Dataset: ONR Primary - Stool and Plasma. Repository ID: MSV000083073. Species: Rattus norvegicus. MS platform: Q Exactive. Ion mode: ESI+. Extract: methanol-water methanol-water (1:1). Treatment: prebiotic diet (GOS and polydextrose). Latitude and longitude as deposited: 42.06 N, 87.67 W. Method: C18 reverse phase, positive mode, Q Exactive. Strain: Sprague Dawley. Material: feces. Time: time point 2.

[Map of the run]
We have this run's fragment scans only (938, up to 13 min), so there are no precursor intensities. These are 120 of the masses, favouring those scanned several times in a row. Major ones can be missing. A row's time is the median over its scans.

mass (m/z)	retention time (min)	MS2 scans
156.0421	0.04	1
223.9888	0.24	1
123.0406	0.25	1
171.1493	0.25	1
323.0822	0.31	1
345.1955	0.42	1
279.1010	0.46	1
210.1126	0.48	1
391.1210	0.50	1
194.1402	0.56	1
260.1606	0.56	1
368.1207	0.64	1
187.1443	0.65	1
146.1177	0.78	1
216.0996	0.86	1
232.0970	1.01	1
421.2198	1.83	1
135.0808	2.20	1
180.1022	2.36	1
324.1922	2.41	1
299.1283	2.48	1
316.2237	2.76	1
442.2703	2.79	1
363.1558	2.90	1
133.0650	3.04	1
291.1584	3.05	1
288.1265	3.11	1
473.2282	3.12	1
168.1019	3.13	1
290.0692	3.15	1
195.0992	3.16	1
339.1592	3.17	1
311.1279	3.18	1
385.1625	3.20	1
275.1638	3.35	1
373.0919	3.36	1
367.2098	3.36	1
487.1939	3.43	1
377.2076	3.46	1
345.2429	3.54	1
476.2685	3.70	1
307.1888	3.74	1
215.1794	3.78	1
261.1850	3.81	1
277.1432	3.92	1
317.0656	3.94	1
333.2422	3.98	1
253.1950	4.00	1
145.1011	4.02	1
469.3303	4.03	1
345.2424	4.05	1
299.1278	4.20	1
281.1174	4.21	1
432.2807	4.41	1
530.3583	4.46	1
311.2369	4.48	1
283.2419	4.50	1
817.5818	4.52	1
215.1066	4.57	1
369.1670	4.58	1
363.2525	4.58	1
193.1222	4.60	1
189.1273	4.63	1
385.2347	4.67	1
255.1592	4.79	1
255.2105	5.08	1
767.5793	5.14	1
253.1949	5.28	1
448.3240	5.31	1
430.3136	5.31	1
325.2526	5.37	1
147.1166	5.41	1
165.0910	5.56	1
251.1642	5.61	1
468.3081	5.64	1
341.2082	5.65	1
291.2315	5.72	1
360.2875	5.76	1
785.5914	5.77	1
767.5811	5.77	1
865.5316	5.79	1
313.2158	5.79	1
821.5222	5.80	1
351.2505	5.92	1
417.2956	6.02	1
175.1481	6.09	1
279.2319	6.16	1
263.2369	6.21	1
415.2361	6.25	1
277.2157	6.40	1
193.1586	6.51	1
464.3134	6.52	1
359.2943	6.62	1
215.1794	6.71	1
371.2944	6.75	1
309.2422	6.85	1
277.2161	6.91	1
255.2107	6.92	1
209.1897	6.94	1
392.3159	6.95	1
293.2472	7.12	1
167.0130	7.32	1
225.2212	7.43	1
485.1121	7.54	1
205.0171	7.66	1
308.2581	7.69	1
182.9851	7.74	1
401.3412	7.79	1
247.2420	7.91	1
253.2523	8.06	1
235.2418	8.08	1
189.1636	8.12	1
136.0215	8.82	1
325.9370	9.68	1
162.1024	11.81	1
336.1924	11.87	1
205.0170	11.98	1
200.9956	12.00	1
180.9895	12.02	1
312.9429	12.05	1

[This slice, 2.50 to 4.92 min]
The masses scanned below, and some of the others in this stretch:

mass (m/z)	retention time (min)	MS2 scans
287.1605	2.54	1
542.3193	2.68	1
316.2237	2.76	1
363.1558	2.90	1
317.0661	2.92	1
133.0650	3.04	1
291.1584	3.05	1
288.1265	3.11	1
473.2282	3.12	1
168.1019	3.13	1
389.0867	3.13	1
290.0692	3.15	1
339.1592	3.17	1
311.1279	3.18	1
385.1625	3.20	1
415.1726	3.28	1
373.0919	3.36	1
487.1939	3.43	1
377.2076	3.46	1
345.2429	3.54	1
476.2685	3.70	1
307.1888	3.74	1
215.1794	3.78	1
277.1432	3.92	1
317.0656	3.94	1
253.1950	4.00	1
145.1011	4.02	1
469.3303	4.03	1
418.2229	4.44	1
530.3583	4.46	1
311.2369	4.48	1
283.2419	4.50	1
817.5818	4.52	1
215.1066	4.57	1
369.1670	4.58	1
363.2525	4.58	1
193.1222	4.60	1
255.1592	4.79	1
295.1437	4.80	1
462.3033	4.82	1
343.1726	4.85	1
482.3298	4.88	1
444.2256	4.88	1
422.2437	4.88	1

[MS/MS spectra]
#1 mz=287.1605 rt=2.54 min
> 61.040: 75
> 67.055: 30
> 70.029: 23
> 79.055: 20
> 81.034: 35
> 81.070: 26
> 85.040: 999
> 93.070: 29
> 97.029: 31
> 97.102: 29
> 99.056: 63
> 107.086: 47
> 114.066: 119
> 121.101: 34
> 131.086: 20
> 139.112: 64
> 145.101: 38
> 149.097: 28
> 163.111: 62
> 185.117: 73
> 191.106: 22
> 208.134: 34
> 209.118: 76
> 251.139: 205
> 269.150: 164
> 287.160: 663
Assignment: Likely formula C13H22N2O5 ([M+H]+, ion C13H23N2O5+).
Structure candidates for C13H22N2O5 [M+H]+, most likely first: 13% O=C(O)CCCCCCCC(C(=O)O)C1CNC(=O)N1 (in silico) | 87% something else

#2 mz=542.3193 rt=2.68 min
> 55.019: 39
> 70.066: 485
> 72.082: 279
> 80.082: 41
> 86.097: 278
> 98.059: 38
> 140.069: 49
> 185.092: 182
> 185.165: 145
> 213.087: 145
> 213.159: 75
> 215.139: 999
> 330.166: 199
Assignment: Likely formula C25H43N5O8 ([M+H]+, ion C25H44N5O8+). Class: Polypeptides.
Structure candidates for C25H43N5O8 [M+H]+, most likely first: 6% CCC(C)C(NC(=O)C(N)C(C)C)C(=O)NC(CC(=O)O)C(=O)N1CCCC1C(=O)NC(C(=O)O)C(C)C (in silico) | 4% CC(C)CC(NC(=O)C(N)C(C)C)C(=O)NC(CC(=O)O)C(=O)N1CCCC1C(=O)NC(C(=O)O)C(C)C (in silico) | 90% something else

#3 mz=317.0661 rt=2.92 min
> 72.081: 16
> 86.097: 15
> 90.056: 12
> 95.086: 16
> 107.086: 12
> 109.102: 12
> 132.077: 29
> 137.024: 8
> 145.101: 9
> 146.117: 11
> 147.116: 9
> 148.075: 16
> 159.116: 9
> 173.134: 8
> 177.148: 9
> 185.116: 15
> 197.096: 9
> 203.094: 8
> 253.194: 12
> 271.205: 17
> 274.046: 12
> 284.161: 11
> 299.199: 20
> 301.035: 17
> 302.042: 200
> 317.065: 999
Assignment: Ion formula C16H13O7+; adduct and structure open. Class: Flavonoids.

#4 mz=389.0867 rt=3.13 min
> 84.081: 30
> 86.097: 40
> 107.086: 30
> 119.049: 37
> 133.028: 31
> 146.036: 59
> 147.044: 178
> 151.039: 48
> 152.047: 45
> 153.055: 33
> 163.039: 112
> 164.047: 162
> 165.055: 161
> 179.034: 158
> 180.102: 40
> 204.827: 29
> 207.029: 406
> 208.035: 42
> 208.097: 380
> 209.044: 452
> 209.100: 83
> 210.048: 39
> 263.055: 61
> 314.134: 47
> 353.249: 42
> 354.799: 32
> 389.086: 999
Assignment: Likely formula C19H16O9 ([M+H]+, ion C19H17O9+). Class: Coumarinolignans.
Structure candidates for C19H16O9 [M+H]+, most likely first: 9% COc1cc2ccc(=O)oc2c2c1OC(CO)C(c1cc(O)c(O)c(O)c1)O2 (in silico) | 6% COc1cc2ccc(=O)oc2c2c1OC(c1cc(O)c(O)c(O)c1)C(CO)O2 (in silico) | 85% something else

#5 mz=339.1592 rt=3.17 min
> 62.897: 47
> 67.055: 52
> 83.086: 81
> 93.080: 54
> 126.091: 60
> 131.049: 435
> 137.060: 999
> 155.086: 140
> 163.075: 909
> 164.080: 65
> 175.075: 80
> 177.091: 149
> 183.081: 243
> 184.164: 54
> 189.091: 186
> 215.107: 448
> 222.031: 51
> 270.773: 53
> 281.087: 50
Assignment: Peaks explained: 215.107 C14H15O2+, 163.075 C10H11O2+, 137.060 C8H9O2+, 131.049 C9H7O+. Ion formula C21H23O4+; adduct and structure open.

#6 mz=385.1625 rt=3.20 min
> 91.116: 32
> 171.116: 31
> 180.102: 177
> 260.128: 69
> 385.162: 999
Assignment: Ion formula probably C20H26NaO6+. This ion alone may not settle the call.

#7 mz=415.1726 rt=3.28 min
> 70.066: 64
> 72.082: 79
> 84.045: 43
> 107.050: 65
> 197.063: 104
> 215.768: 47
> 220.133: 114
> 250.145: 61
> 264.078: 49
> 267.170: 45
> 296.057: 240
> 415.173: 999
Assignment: Small ions: 107.050 C7H7O+, 84.045 C4H6NO+, 70.066 C4H8N+. Possible markers: 84.045 (glutamate or glutamine fragment), 70.066 (proline immonium).

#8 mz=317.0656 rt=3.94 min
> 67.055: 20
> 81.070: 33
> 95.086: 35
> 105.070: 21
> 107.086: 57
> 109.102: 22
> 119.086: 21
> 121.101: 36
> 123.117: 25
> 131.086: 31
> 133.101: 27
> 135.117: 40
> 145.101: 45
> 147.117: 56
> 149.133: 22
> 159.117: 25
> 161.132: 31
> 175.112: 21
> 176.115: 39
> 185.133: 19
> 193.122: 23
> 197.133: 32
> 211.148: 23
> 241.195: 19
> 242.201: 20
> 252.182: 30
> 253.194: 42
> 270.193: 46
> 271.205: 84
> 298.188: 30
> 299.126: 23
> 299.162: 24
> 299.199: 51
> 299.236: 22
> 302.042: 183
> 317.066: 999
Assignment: Ion formula probably C16H13O7+.

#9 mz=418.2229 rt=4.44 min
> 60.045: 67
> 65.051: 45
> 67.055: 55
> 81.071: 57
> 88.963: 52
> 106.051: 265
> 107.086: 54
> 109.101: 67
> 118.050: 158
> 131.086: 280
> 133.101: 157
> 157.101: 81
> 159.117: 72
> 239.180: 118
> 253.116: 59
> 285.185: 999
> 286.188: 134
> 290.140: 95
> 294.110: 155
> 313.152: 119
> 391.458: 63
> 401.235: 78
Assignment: Assigned product ions: 285.185 C19H25O2+, 131.086 C10H11+, 106.051 C3H8NO3+. Ion formula C23H32NO6+; adduct and structure open.

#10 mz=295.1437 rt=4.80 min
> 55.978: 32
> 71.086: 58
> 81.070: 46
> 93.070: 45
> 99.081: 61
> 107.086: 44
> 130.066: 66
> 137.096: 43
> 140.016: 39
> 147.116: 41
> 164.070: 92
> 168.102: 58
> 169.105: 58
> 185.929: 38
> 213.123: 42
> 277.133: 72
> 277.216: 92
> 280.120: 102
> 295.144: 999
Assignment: Assigned ions: 277.133 C18H17N2O+, 168.102 C9H14NO2+, 164.070 C9H10NO2+, 130.066 C9H8N+, 99.081 C6H11O+, 71.086 C5H11+. Ion formula probably C18H19N2O2+.

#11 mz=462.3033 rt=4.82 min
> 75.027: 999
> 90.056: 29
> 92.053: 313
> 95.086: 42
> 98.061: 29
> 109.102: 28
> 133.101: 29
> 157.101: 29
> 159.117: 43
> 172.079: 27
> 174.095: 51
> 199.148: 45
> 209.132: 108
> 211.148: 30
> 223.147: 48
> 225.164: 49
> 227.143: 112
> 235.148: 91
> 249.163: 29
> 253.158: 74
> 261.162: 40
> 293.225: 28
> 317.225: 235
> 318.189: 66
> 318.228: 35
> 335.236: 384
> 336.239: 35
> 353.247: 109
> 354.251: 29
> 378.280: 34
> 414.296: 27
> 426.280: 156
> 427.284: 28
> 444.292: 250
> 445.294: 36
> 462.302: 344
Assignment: Tentatively CSCCNC(=O)CCC(C)C1CCC2C3C(=O)CC4CC(O)CCC4(C)C3CC(O)C12C (C27H45NO4S, [M+H-H2O]+).
Structure candidates for C27H45NO4S [M+H-H2O]+, most likely first: 56% CSCCNC(=O)CCC(C)C1CCC2C3C(=O)CC4CC(O)CCC4(C)C3CC(O)C12C | 44% something else

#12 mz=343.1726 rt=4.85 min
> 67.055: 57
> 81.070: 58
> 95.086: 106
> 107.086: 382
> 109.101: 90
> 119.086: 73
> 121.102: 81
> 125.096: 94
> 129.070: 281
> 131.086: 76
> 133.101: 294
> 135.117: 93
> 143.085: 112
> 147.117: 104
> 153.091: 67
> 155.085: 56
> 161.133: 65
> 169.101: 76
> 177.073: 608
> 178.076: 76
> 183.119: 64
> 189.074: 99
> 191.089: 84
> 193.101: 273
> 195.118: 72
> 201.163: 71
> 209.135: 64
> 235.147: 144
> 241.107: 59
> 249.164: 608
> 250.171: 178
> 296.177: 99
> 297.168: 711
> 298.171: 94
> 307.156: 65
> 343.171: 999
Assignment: Candidate ion formulas, none certain: C21H27O2S+ 0.84. Under C21H27O2S+: peaks explained: 297.168 C20H25S+, 249.164 C19H21+, 177.073 C11H13S+, 107.086 C8H11+. Precursor loses CH2O2 to 297.168.

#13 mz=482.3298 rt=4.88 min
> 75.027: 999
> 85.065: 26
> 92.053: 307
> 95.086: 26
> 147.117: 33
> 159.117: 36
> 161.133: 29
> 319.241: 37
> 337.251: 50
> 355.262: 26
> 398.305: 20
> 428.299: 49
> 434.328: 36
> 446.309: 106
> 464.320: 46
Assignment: Tentatively CSCCNC(=O)CCC(C)C1CCC2C3C(O)C(O)C4CC(O)CCC4(C)C3CCC12C (C27H47NO4S, [M+H]+).
Structure candidates for C27H47NO4S [M+H]+, most likely first: 58% CSCCNC(=O)CCC(C)C1CCC2C3C(O)C(O)C4CC(O)CCC4(C)C3CCC12C | 17% CSCCNC(=O)CCC(C)C1CCC2C3C(O)CC4CC(O)CCC4(C)C3CC(O)C12C | 25% something else

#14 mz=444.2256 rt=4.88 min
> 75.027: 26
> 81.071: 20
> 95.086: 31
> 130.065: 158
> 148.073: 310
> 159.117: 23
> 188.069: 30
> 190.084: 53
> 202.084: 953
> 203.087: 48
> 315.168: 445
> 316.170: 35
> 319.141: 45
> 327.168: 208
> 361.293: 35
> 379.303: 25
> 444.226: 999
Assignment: Ion formula probably C25H31N3NaO3+. Class: Indoles and derivatives.

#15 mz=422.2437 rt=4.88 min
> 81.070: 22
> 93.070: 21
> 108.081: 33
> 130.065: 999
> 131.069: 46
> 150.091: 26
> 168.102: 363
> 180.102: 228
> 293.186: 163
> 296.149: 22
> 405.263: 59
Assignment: Assigned product ions: 293.186 C16H25N2O3+, 180.102 C10H14NO2+, 168.102 C9H14NO2+, 130.065 C9H8N+. Likely formula C25H31N3O3 ([M+H]+, ion C25H32N3O3+).

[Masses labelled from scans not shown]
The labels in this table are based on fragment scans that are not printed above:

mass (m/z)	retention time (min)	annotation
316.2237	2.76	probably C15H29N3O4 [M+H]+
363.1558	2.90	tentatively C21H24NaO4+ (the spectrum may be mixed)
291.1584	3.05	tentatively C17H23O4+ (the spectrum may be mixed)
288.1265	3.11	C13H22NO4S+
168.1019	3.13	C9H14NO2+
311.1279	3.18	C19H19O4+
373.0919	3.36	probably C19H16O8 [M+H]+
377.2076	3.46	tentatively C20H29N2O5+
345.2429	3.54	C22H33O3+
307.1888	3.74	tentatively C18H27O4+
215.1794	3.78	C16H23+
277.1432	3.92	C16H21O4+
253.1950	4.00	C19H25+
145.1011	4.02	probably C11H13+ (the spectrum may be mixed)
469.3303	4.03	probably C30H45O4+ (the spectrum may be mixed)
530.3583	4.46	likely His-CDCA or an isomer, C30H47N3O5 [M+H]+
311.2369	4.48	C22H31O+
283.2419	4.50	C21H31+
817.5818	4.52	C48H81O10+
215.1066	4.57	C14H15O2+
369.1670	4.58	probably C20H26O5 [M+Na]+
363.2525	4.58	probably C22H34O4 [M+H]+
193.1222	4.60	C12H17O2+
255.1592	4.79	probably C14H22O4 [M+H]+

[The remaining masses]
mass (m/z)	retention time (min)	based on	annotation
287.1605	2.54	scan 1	probably C13H22N2O5 [M+H]+
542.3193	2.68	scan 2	probably C25H43N5O8 [M+H]+
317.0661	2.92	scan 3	C16H13O7+
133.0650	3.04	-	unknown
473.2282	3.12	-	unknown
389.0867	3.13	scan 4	probably C19H16O9 [M+H]+
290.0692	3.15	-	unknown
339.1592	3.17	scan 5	C21H23O4+
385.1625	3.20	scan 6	tentatively C20H26NaO6+
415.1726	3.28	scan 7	unknown
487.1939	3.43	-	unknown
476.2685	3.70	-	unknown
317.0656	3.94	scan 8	tentatively C16H13O7+
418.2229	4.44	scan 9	C23H32NO6+
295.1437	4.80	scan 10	tentatively C18H19N2O2+
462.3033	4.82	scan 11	tentatively CSCCNC(=O)CCC(C)C1CCC2C3C(=O)CC4CC(O)CCC4(C)C3CC(O)C12C, C27H45NO4S [M+H-H2O]+
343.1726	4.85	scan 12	unknown
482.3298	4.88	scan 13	tentatively CSCCNC(=O)CCC(C)C1CCC2C3C(O)C(O)C4CC(O)CCC4(C)C3CCC12C, C27H47NO4S [M+H]+
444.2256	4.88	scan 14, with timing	probably [M+Na]+ of the molecule that gives 422.2437 (C25H31N3O3)
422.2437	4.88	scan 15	probably C25H31N3O3 [M+H]+

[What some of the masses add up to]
- At 4.88 min, 2 masses probably come from one molecule, C25H31N3O3: 422.2437 [M+H]+ and 444.2256 [M+Na]+.